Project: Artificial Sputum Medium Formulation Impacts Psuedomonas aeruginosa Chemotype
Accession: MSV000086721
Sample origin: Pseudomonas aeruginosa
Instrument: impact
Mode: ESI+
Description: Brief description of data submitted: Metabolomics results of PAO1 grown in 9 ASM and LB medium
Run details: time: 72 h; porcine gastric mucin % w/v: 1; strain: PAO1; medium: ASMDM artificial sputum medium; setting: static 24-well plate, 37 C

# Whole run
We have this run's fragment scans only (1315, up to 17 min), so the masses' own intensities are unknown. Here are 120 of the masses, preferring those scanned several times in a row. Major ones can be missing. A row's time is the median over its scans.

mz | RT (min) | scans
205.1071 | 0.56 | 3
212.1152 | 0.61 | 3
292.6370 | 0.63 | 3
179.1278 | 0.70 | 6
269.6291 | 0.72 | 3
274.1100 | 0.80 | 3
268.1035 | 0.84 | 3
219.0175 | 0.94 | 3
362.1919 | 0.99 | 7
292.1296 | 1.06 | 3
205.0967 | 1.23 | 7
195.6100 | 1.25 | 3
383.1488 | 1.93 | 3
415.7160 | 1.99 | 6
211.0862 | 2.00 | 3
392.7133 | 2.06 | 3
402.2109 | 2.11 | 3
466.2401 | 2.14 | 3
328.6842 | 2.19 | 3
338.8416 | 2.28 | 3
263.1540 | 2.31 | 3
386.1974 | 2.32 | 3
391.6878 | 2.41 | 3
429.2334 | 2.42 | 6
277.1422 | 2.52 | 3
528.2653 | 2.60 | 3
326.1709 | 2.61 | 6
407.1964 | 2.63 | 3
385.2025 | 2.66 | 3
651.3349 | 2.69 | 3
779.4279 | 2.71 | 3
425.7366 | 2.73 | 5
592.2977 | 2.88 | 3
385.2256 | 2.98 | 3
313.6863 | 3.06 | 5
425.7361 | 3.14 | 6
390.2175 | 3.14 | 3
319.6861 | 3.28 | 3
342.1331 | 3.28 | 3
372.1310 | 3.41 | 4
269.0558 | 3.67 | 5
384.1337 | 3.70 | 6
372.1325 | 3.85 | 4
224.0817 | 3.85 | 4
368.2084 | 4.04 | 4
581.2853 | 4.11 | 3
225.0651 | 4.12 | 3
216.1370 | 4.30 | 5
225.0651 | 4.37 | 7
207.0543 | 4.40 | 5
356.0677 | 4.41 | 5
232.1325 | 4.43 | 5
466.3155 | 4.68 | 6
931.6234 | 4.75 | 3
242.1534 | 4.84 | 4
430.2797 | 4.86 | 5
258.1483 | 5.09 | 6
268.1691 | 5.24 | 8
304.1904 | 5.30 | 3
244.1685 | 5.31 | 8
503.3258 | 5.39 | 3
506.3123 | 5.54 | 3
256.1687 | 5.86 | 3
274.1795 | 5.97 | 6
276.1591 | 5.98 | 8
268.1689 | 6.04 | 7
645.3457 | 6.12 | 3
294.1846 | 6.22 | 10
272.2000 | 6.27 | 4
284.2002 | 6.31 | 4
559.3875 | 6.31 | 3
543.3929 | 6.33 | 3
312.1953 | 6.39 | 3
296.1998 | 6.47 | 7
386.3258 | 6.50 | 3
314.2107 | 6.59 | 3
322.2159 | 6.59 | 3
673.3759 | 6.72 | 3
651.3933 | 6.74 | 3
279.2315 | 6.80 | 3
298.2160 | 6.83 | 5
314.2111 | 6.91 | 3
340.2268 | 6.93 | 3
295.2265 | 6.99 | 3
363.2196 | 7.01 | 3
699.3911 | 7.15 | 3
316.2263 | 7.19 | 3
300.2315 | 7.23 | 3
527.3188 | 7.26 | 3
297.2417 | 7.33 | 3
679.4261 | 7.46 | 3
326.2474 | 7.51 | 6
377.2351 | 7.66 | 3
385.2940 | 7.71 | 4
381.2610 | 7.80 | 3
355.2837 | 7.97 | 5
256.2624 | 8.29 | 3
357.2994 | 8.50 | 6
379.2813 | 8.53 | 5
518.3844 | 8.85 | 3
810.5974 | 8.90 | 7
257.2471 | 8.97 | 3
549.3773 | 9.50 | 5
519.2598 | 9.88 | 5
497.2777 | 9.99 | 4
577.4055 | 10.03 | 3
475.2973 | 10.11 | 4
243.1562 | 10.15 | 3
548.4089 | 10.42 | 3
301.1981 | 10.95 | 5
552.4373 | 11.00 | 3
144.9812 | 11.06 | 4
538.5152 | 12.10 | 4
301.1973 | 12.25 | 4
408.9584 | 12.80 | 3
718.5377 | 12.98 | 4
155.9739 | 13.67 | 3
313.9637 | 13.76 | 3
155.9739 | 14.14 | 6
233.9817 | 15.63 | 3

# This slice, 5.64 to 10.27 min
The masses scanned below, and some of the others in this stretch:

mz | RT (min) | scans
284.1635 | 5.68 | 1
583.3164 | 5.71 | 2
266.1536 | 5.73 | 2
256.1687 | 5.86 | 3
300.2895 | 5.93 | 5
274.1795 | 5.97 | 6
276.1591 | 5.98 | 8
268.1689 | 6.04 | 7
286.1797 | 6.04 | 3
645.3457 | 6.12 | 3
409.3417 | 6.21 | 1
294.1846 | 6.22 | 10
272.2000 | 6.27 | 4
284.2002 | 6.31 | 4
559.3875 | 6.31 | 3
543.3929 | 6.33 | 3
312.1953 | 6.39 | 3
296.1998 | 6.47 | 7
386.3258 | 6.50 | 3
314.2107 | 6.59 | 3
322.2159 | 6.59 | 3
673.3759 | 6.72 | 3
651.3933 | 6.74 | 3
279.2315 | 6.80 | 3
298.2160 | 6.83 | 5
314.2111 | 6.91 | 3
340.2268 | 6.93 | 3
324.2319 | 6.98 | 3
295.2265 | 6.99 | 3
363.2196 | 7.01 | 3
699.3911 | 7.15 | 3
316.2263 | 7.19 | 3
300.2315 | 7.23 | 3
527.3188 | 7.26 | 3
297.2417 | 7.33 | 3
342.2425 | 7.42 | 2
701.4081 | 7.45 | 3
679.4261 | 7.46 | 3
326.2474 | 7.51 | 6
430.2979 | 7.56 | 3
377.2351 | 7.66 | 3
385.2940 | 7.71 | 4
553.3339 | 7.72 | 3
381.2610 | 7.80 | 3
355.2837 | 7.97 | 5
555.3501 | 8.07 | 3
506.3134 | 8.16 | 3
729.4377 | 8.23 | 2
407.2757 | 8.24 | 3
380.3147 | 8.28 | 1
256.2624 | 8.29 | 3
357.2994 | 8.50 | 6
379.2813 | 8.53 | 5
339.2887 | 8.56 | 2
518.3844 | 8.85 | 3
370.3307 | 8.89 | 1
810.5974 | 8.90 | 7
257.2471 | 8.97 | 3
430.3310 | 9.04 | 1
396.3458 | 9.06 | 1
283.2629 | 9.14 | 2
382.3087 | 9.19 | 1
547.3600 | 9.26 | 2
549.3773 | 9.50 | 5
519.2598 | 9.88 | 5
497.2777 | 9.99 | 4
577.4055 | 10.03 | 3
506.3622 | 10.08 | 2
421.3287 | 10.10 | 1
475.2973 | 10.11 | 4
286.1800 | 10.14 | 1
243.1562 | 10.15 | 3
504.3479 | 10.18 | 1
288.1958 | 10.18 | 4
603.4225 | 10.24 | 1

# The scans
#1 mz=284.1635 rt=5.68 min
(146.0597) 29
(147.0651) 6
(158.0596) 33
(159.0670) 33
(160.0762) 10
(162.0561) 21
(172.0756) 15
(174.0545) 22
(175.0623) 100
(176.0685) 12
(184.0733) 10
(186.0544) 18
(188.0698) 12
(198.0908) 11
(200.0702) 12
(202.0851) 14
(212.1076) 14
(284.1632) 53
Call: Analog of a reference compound (CCCCCC=CCc1c(C)c(O)c2ccccc2[n+]1[O-]); mass difference -2.0157, -H2. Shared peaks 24, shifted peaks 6. Ion C18H22NO2+, neutral C18H21NO2. The link is tentative.
Peaks:
284.1632: precursor
202.0851: C12H12NO2+ (C6H10 lost)
200.0702: C12H10NO2+ (C6H12 lost)
198.0908: C13H12NO+ (C5H10O lost)
188.0698: C11H10NO2+ (C7H12 lost)
186.0544: C11H8NO2+ (C7H14 lost)
175.0623: C10H9NO2+•
174.0545: C10H8NO2+
172.0756: C11H10NO+
159.0670: C10H9NO+•
158.0596: C10H8NO+
146.0597: C9H8NO+

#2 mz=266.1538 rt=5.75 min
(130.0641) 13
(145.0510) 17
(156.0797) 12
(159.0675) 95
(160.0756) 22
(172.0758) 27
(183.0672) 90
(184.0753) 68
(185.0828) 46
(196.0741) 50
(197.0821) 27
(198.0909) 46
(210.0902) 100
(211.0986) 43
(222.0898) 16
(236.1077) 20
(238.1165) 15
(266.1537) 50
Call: Best formula C18H19NO as [M+H]+; not identified further.
Peaks:
266.1537: precursor
222.0898: C15H12NO+ (C3H8 lost)
211.0986: C14H13NO+•
210.0902: C14H12NO+ (C4H8 lost)
198.0909: C13H12NO+ (C5H8 lost)
197.0821: C13H11NO+•
196.0741: C13H10NO+ (C5H10 lost)
185.0828: C12H11NO+•
184.0753: C12H10NO+ (C6H10 lost)
183.0672: C12H9NO+•
172.0758: C11H10NO+ (C7H10 lost)
160.0756: C10H10NO+
159.0675: C10H9NO+•
156.0797: C11H10N+
145.0510: C9H7NO+•
130.0641: C9H8N+

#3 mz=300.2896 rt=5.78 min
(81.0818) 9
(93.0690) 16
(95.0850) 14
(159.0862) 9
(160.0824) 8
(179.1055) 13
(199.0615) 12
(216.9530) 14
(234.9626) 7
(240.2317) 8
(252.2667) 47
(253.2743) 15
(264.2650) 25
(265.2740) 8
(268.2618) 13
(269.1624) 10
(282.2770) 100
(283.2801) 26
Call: The ion is C18H38NO2+.
Peaks:
282.2770: C18H36NO+ (H2O lost)
268.2618: C17H34NO+ (CH4O lost)
252.2667: C17H34N+ (CH4O2 lost)
240.2317: C15H30NO+ (C3H8O lost)
95.0850: C7H11+
93.0690: C7H9+

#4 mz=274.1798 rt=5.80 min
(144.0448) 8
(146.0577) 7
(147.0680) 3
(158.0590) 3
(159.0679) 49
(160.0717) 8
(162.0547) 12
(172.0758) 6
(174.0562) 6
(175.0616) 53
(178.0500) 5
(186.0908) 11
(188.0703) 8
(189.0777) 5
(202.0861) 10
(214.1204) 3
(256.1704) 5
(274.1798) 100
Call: Likely formula C17H23NO2 ([M+H]+, ion C17H24NO2+). Likely class: Quinolines and derivatives.
Peaks:
274.1798: precursor
202.0861: C12H12NO2+ (C5H12 lost)
188.0703: C11H10NO2+ (C6H14 lost)
186.0908: C12H12NO+ (C5H12O lost)
175.0616: C10H9NO2+•
172.0758: C11H10NO+
162.0547: C9H8NO2+
159.0679: C10H9NO+•
158.0590: C10H8NO+
144.0448: C9H6NO+
Structure candidates for C17H23NO2 [M+H]+, most likely first:
2-n-octyl-4-hydroxyquinoline N-oxide, CCCCCCCCc1cc(O)c2ccccc2[n+]1[O-] (48%)
2-heptyl-1-methoxy-4(1H)-quinolinone, CCCCCCCc1cc(=O)c2ccccc2n1OC (5%)
none of these (47%)

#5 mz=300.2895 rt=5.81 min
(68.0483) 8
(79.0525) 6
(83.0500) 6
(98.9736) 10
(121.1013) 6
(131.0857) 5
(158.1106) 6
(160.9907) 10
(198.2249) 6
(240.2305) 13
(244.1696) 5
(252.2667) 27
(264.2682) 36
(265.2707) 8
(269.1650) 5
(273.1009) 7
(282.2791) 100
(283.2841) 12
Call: The ion is C18H38NO2+.
Peaks:
282.2791: C18H36NO+ (H2O lost)
264.2682: C18H34N+ (2 H2O lost)
252.2667: C17H34N+ (CH4O2 lost)
240.2305: C15H30NO+ (C3H8O lost)
121.1013: C9H13+
68.0483: C4H6N+

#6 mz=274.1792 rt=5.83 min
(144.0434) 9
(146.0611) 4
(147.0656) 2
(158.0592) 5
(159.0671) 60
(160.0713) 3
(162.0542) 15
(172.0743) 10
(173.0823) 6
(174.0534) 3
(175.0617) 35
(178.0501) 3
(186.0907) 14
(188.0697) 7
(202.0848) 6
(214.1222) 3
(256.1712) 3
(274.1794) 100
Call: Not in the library, but it fragments like a known compound (CCCCCC=CCc1c(C)c(O)c2ccccc2[n+]1[O-]) offset by -12.0000 = -C. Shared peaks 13, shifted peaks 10. That gives C17H23NO2 ([M+H]+). The formula is firmer than the structure.
Peaks:
274.1794: precursor
214.1222: C14H16NO+ (C3H8O lost)
202.0848: C12H12NO2+ (C5H12 lost)
188.0697: C11H10NO2+ (C6H14 lost)
186.0907: C12H12NO+ (C5H12O lost)
175.0617: C10H9NO2+•
174.0534: C10H8NO2+
173.0823: C11H11NO+•
172.0743: C11H10NO+
162.0542: C9H8NO2+
159.0671: C10H9NO+•
158.0592: C10H8NO+
144.0434: C9H6NO+

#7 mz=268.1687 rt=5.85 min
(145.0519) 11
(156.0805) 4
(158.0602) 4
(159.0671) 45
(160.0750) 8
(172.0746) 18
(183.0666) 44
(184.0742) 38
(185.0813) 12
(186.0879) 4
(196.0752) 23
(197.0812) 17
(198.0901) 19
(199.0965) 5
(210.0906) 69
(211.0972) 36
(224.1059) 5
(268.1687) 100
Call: Formula C18H21NO ([M+H]+), rings plus double bonds: 9. No structure assigned.
Peaks:
268.1687: precursor
224.1059: C15H14NO+ (C3H8 lost)
210.0906: C14H12NO+ (C4H10 lost)
198.0901: C13H12NO+ (C5H10 lost)
196.0752: C13H10NO+ (C5H12 lost)
183.0666: C12H9NO+•
172.0746: C11H10NO+ (C7H12 lost)
160.0750: C10H10NO+
159.0671: C10H9NO+•
158.0602: C10H8NO+
156.0805: C11H10N+
145.0519: C9H7NO+•

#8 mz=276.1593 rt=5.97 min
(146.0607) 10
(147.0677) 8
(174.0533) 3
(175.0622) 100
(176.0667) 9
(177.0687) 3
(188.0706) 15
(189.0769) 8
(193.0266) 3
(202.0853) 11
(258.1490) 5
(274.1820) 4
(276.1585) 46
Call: Likely formula C16H21NO3 ([M+H]+, ion C16H22NO3+). Likely class: Quinolines and derivatives.
Peaks:
276.1585: precursor
258.1490: C16H20NO2+ (H2O lost)
202.0853: C12H12NO2+ (C4H10O lost)
188.0706: C11H10NO2+ (C5H12O lost)
175.0622: C10H9NO2+•
Structure candidates for C16H21NO3 [M+H]+, most likely first:
CCCCCCCc1c(O)c(O)c2ccccc2[n+]1[O-] (in silico) (10%)
3-hydroxy-2-(7-hydroxyheptyl)-1H-quinolin-4-one, OCCCCCCCc1nc2ccccc2c(O)c1O (in silico) (3%)
none of these (87%)

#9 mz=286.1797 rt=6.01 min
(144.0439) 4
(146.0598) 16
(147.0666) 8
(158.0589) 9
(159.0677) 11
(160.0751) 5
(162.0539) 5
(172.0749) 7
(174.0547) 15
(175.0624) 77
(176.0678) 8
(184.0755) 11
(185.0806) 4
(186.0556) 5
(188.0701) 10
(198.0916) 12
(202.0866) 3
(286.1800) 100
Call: Level 3: C18H23NO2 | [M+H]+ | CCCCCC=CCc1c(C)c(O)c2ccccc2[n+]1[O-] or isomer.
Peaks:
286.1800: precursor
198.0916: C13H12NO+ (C5H12O lost)
188.0701: C11H10NO2+ (C7H14 lost)
184.0755: C12H10NO+
175.0624: C10H9NO2+•
174.0547: C10H8NO2+
172.0749: C11H10NO+
162.0539: C9H8NO2+
160.0751: C10H10NO+
159.0677: C10H9NO+•
158.0589: C10H8NO+
146.0598: C9H8NO+
144.0439: C9H6NO+

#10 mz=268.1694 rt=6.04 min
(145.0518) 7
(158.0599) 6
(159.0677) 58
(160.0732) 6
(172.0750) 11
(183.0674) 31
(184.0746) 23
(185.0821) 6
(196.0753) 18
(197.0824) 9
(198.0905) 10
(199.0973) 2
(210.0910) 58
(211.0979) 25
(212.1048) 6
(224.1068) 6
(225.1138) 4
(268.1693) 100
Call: Formula only (level 4): ion C18H22NO+; adduct uncertain.
Peaks:
268.1693: precursor
224.1068: C15H14NO+ (C3H8 lost)
211.0979: C14H13NO+•
210.0910: C14H12NO+ (C4H10 lost)
198.0905: C13H12NO+ (C5H10 lost)
197.0824: C13H11NO+•
196.0753: C13H10NO+ (C5H12 lost)
185.0821: C12H11NO+•
184.0746: C12H10NO+ (C6H12 lost)
183.0674: C12H9NO+•
172.0750: C11H10NO+ (C7H12 lost)
159.0677: C10H9NO+•
158.0599: C10H8NO+
145.0518: C9H7NO+•

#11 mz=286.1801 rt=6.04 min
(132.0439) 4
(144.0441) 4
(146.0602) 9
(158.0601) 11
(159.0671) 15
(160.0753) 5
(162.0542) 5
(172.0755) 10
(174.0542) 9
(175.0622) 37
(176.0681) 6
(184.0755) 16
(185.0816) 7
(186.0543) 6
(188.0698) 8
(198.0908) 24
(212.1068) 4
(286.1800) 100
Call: [M+H]+ of C18H23NO2; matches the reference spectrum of CCCCCC=CCc1c(C)c(O)c2ccccc2[n+]1[O-].
Peaks:
286.1800: precursor
212.1068: C14H14NO+ (C4H10O lost)
198.0908: C13H12NO+ (C5H12O lost)
188.0698: C11H10NO2+ from *Cc1c(C)c(O)c2ccccc2[n+]1[O-]
186.0543: C11H8NO2+
184.0755: C12H10NO+
175.0622: C10H9NO2+•
174.0542: C10H8NO2+ from *c1c(C)c(O)c2ccccc2[n+]1[O-]
172.0755: C11H10NO+
162.0542: C9H8NO2+
160.0753: C10H10NO+
159.0671: C10H9NO+•
158.0601: C10H8NO+
146.0602: C9H8NO+
144.0441: C9H6NO+
132.0439: C8H6NO+

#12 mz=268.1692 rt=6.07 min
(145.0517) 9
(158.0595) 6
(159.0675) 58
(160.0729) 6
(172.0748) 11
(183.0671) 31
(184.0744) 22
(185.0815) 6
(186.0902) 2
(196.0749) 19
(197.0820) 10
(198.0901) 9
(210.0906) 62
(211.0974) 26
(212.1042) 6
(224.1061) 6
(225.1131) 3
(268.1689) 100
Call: The ion is best explained as C18H22NO+.
Peaks:
268.1689: precursor
224.1061: C15H14NO+ (C3H8 lost)
211.0974: C14H13NO+•
210.0906: C14H12NO+ (C4H10 lost)
198.0901: C13H12NO+ (C5H10 lost)
197.0820: C13H11NO+•
196.0749: C13H10NO+ (C5H12 lost)
186.0902: C12H12NO+ (C6H10 lost)
183.0671: C12H9NO+•
172.0748: C11H10NO+ (C7H12 lost)
159.0675: C10H9NO+•
158.0595: C10H8NO+
145.0517: C9H7NO+•

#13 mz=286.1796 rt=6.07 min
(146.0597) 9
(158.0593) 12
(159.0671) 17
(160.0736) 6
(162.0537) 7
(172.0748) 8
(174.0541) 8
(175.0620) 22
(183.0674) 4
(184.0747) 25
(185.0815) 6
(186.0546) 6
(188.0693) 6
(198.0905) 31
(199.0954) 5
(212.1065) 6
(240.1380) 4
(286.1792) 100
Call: [M+H]+ of C18H23NO2; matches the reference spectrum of CCCCCC=CCc1c(C)c(O)c2ccccc2[n+]1[O-].
Peaks:
286.1792: precursor
240.1380: C16H18NO+ (C2H6O lost)
212.1065: C14H14NO+ (C4H10O lost)
198.0905: C13H12NO+ (C5H12O lost)
188.0693: C11H10NO2+ from *Cc1c(C)c(O)c2ccccc2[n+]1[O-]
186.0546: C11H8NO2+
184.0747: C12H10NO+
183.0674: C12H9NO+•
175.0620: C10H9NO2+•
174.0541: C10H8NO2+ from *c1c(C)c(O)c2ccccc2[n+]1[O-]
172.0748: C11H10NO+
162.0537: C9H8NO2+
159.0671: C10H9NO+•
158.0593: C10H8NO+
146.0597: C9H8NO+

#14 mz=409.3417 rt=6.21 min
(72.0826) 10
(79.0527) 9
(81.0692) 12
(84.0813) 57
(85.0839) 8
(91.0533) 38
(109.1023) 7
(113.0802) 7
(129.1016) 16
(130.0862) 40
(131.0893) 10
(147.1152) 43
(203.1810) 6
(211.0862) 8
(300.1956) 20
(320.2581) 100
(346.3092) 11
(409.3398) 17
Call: Likely formula C24H44N2O3 ([M+H]+, ion C24H45N2O3+). Likely class: Carboxylic acids and derivatives.
Peaks:
409.3398: precursor
346.3092: C23H40NO+ (CH5NO2 lost)
320.2581: C20H34NO2+ (C4H11NO lost)
130.0862: C6H12NO2+
129.1016: C6H13N2O+
91.0533: C7H7+
84.0813: C5H10N+
81.0692: C6H9+

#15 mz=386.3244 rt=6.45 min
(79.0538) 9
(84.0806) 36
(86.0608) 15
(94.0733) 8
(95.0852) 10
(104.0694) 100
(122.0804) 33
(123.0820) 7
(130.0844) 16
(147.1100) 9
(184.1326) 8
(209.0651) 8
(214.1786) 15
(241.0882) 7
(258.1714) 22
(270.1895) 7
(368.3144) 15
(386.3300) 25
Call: The ion is C22H44NO4+.
Peaks:
368.3144: C22H42NO3+ (H2O lost)
214.1786: C12H24NO2+
184.1326: C10H18NO2+
122.0804: C4H12NO3+
104.0694: C4H10NO2+
95.0852: C7H11+
84.0806: C5H10N+
79.0538: C6H7+

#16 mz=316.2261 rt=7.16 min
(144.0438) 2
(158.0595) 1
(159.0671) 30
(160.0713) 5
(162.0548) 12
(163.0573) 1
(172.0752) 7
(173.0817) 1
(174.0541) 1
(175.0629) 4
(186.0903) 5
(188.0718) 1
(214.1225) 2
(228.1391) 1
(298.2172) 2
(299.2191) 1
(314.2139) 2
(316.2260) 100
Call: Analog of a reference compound (CCCCCC=CCc1c(C)c(O)c2ccccc2[n+]1[O-]); mass difference +30.0470, +C2H6. (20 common, 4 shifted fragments) Ion C20H30NO2+, neutral C20H29NO2. The link is tentative.
Peaks:
316.2260: precursor
214.1225: C14H16NO+
186.0903: C12H12NO+
175.0629: C10H9NO2+•
174.0541: C10H8NO2+
172.0752: C11H10NO+
162.0548: C9H8NO2+
159.0671: C10H9NO+•
158.0595: C10H8NO+
144.0438: C9H6NO+

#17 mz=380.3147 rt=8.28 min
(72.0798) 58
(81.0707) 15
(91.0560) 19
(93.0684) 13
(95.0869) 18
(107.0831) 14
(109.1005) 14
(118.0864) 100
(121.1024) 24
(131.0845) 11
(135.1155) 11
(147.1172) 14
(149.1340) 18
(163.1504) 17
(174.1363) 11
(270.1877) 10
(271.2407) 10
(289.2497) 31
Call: The ion is C23H42NO3+.
Peaks:
271.2407: C20H31+
147.1172: C11H15+
135.1155: C10H15+
131.0845: C10H11+
118.0864: C5H12NO2+
109.1005: C8H13+
72.0798: C4H10N+

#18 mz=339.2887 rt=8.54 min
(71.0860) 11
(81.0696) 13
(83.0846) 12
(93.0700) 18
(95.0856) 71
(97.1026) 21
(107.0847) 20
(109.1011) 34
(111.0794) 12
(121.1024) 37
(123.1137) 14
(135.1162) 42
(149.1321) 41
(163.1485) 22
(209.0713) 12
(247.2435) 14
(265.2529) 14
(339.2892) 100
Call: The ion is C21H39O3+.
Peaks:
339.2892: precursor
265.2529: C18H33O+ (C3H6O2 lost)
149.1321: C11H17+
135.1162: C10H15+
111.0794: C7H11O+
109.1011: C8H13+
107.0847: C8H11+
95.0856: C7H11+
93.0700: C7H9+
83.0846: C6H11+
81.0696: C6H9+
71.0860: C5H11+

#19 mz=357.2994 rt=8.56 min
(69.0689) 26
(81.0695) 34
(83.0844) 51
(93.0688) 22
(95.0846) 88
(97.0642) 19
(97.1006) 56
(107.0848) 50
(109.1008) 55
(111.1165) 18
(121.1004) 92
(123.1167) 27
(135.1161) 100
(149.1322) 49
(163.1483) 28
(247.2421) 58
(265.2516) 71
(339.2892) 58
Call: Lipid MG 18:1 (C21H40O4, [M+H]+), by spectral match. Class: monoacylglycerol.
Peaks:
339.2892: C21H39O3+ (H2O lost)
265.2516: C18H33O+ (C3H8O3 lost)
247.2421: C18H31+
163.1483: C12H19+
149.1322: C11H17+
135.1161: C10H15+
123.1167: C9H15+
121.1004: C9H13+
111.1165: C8H15+
109.1008: C8H13+
107.0848: C8H11+
97.1006: C7H13+
97.0642: C6H9O+
95.0846: C7H11+
93.0688: C7H9+
83.0844: C6H11+
81.0695: C6H9+

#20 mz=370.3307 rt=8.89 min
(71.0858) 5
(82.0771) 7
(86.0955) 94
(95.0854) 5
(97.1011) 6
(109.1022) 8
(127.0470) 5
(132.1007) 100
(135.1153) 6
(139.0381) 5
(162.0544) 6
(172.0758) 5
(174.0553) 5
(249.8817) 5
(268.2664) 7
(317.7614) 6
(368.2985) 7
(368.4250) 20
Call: Formula C22H43NO3, ion [M+H]+. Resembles Leu-C16:0 (CCCCCCCCCCCCCCCC(=O)NC(CC(C)C)C(=O)O) but not peak for peak; possibly an isomer. The spectrum does not place double bonds or branches.
Peaks:
132.1007: C6H14NO2+
97.1011: C7H13+
95.0854: C7H11+
86.0955: C5H12N+

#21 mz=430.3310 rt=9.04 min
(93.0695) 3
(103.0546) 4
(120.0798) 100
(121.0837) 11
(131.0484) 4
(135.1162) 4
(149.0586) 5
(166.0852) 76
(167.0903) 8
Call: Likely formula C27H43NO3 ([M+H]+, ion C27H44NO3+). Likely class: Carboxylic acids and derivatives.
Peaks:
166.0852: C9H12NO2+
149.0586: C9H9O2+
120.0798: C8H10N+

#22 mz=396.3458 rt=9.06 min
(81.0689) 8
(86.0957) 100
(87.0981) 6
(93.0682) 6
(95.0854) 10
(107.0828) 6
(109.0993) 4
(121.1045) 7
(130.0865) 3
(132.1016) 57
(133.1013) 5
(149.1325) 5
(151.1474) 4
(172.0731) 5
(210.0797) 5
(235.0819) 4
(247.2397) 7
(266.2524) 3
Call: [M+H]+ of FA 18:1 amide of leucine, C24H45NO3.
Peaks:
151.1474: C11H19+
149.1325: C11H17+
133.1013: C10H13+
132.1016: C6H14NO2+
95.0854: C7H11+
86.0957: C5H12N+
81.0689: C6H9+

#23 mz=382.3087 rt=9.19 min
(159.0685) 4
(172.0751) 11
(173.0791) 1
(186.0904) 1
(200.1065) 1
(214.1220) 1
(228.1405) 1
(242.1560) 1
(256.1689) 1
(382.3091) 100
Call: Likely formula C26H39NO ([M+H]+, ion C26H40NO+). Likely class: Quinolines and derivatives.
Peaks:
382.3091: precursor
256.1689: C17H22NO+
214.1220: C14H16NO+
200.1065: C13H14NO+
186.0904: C12H12NO+
172.0751: C11H10NO+
Structure candidates for C26H39NO [M+H]+, most likely first:
CCCCCCC=CCCCCCCCCCc1cc(=O)c2ccccc2[nH]1 (in silico) (13%)
none of these (87%)

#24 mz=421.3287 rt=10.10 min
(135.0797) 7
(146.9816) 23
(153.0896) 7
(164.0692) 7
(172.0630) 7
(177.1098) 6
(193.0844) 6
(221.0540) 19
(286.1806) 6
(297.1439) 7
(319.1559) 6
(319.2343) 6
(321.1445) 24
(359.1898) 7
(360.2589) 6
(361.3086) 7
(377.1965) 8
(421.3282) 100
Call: Precursor loses C2H4O2 to 361.3086.

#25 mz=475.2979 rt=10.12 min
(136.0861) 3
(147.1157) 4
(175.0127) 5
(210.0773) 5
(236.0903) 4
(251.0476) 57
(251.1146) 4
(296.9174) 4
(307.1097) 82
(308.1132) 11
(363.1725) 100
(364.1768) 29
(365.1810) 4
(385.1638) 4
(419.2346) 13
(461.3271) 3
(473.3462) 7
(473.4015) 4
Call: Likely formula C28H43O4P ([M+H]+, ion C28H44O4P+).

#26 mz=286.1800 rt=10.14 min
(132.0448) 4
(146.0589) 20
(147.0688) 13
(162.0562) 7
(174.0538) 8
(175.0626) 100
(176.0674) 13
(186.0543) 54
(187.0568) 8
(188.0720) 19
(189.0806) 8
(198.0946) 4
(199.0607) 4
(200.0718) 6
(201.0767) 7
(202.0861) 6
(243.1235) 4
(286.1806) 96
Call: Likely formula C18H23NO2 ([M+H]+, ion C18H24NO2+). A better scan would help confirm this.
Peaks:
286.1806: precursor
202.0861: C12H12NO2+ (C6H12 lost)
186.0543: C11H8NO2+
175.0626: C10H9NO2+•
174.0538: C10H8NO2+
146.0589: C9H8NO+
Structure candidates for C18H23NO2 [M+H]+, most likely first:
1-hydroxy-2-(non-1-en-1-yl)quinolin-4-one, CCCCCCCC=Cc1cc(=O)c2ccccc2n1O (23%)
3-(3-cyclohexylpropyl)-4-hydroxy-1H-quinolin-2-one, O=c1[nH]c2ccccc2c(O)c1CCCC1CCCCC1 (4%)
1-hydroxy-2-[(E)-non-2-enyl]quinolin-4-one, CCCCCCC=CCc1cc(=O)c2ccccc2n1O (3%)
none of these (70%)

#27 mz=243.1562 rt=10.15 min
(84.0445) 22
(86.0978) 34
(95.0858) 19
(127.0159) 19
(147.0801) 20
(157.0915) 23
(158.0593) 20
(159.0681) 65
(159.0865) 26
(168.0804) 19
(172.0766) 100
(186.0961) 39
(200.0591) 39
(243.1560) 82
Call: Unknown.

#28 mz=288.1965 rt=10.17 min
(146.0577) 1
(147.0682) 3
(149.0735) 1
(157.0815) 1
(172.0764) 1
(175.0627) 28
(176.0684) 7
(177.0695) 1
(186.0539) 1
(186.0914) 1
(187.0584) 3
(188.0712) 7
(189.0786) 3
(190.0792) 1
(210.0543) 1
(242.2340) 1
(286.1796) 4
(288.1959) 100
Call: The ion is C18H26NO2+. A better scan would help confirm this.
Peaks:
288.1959: precursor
186.0914: C12H12NO+
175.0627: C10H9NO2+•
147.0682: C9H9NO+•

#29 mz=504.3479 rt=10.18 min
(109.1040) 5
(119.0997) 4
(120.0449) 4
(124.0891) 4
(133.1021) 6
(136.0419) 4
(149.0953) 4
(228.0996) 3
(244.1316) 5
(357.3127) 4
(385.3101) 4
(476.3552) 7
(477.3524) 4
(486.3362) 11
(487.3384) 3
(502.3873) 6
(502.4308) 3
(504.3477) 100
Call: Precursor loses H2O to 486.3362.

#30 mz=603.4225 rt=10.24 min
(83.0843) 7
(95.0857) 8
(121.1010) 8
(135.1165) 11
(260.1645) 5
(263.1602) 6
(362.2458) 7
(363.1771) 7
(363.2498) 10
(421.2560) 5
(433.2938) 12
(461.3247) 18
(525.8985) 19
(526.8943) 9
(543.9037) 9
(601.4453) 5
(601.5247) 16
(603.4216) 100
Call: Best ion formula, uncertain: C36H59O7+. A better scan would help confirm this.

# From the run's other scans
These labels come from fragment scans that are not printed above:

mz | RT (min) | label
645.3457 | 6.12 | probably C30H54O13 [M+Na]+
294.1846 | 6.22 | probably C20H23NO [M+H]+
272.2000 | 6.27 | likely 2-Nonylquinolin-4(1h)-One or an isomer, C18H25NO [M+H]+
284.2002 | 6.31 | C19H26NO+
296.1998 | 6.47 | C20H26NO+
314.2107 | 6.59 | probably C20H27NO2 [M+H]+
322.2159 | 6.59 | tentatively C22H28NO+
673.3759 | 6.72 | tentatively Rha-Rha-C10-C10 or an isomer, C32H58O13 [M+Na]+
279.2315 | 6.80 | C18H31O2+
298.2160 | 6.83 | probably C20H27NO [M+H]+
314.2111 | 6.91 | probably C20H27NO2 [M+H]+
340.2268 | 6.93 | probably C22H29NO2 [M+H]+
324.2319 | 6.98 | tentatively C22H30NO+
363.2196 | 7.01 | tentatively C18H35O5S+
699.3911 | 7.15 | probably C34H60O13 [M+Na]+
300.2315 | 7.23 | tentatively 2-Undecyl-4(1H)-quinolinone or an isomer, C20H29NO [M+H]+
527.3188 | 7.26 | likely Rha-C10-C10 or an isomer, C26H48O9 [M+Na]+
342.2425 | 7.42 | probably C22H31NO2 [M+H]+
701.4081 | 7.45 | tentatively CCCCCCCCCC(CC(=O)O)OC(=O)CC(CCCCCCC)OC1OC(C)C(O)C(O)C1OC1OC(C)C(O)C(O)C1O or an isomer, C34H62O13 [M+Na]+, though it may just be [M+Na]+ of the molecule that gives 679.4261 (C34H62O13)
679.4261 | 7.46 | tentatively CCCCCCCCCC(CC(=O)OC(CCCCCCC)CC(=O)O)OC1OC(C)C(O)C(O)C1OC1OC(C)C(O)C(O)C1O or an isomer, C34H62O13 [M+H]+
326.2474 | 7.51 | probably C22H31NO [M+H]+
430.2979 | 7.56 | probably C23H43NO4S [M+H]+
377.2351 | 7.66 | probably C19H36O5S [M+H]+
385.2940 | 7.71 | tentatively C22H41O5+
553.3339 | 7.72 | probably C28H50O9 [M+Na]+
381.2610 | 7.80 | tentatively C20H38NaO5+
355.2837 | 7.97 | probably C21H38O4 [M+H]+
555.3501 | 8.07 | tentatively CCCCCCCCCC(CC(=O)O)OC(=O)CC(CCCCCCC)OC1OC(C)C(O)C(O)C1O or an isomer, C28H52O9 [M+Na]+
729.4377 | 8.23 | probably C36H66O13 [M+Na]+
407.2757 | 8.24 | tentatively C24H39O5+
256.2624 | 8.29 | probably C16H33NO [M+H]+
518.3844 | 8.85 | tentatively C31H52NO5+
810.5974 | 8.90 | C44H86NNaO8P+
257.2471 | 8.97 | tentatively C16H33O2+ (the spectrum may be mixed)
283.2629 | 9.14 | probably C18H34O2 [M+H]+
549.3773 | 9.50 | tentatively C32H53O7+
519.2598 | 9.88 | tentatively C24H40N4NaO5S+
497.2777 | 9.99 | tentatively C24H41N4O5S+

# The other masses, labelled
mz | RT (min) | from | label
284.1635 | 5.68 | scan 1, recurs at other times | C18H22NO2+ (perhaps background, or a peak's tail)
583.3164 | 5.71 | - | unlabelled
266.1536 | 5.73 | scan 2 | probably C18H19NO [M+H]+
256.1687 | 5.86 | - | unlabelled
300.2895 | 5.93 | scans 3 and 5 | C18H38NO2+
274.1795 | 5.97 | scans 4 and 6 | probably C17H23NO2 [M+H]+
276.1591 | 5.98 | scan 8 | probably C16H21NO3 [M+H]+
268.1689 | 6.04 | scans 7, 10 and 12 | probably C18H21NO [M+H]+
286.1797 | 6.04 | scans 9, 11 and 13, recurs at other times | putatively CCCCCC=CCc1c(C)c(O)c2ccccc2[n+]1[O-], C18H23NO2 [M+H]+ (perhaps background, or a peak's tail)
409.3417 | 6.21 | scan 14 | probably C24H44N2O3 [M+H]+
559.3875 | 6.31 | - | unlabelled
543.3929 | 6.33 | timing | probably [2M+H]+ of the molecule that gives 272.2000 (likely 2-Nonylquinolin-4(1h)-One or an isomer)
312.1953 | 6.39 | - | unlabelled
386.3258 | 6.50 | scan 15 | C22H44NO4+
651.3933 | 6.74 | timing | probably [M+H]+ of the molecule that gives 673.3759 (tentatively Rha-Rha-C10-C10 or an isomer)
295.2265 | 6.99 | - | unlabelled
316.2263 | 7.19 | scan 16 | C20H30NO2+
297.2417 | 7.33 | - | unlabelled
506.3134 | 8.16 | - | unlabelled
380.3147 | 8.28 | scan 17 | C23H42NO3+
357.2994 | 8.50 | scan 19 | putatively MG 18:1, C21H40O4 [M+H]+
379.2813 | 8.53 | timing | probably [M+Na]+ of the molecule that gives 357.2994 (putatively MG 18:1)
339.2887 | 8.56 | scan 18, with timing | probably [M+H-H2O]+ of the molecule that gives 357.2994 (putatively MG 18:1)
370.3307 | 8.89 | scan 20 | tentatively Leu-C16:0 or an isomer, C22H43NO3 [M+H]+
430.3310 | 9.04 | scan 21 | probably C27H43NO3 [M+H]+
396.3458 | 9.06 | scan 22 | FA 18:1 amide of leucine, C24H45NO3 [M+H]+
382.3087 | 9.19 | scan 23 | probably C26H39NO [M+H]+
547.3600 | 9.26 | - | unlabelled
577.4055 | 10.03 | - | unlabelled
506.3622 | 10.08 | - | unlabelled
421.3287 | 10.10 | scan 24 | unlabelled
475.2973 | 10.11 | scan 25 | probably C28H43O4P [M+H]+
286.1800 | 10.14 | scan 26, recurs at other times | probably C18H23NO2 [M+H]+ (perhaps background, or a peak's tail)
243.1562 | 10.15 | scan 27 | unlabelled
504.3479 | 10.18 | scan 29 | unlabelled
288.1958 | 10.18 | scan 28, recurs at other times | probably C18H26NO2+ (perhaps background, or a peak's tail)
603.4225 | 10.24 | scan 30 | tentatively C36H59O7+

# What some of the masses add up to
- At 6.27 min, 2 masses probably come from one molecule, likely 2-Nonylquinolin-4(1h)-One or an isomer (C18H25NO): 272.2000 [M+H]+ and 543.3929 [2M+H]+.
- At 6.72 min, 2 masses probably come from one molecule, tentatively Rha-Rha-C10-C10 or an isomer (C32H58O13): 673.3759 [M+Na]+ and 651.3933 [M+H]+.
- At 8.50 min, 3 masses probably come from one molecule, putatively MG 18:1 (C21H40O4): 357.2994 [M+H]+, 379.2813 [M+Na]+ and 339.2887 [M+H-H2O]+.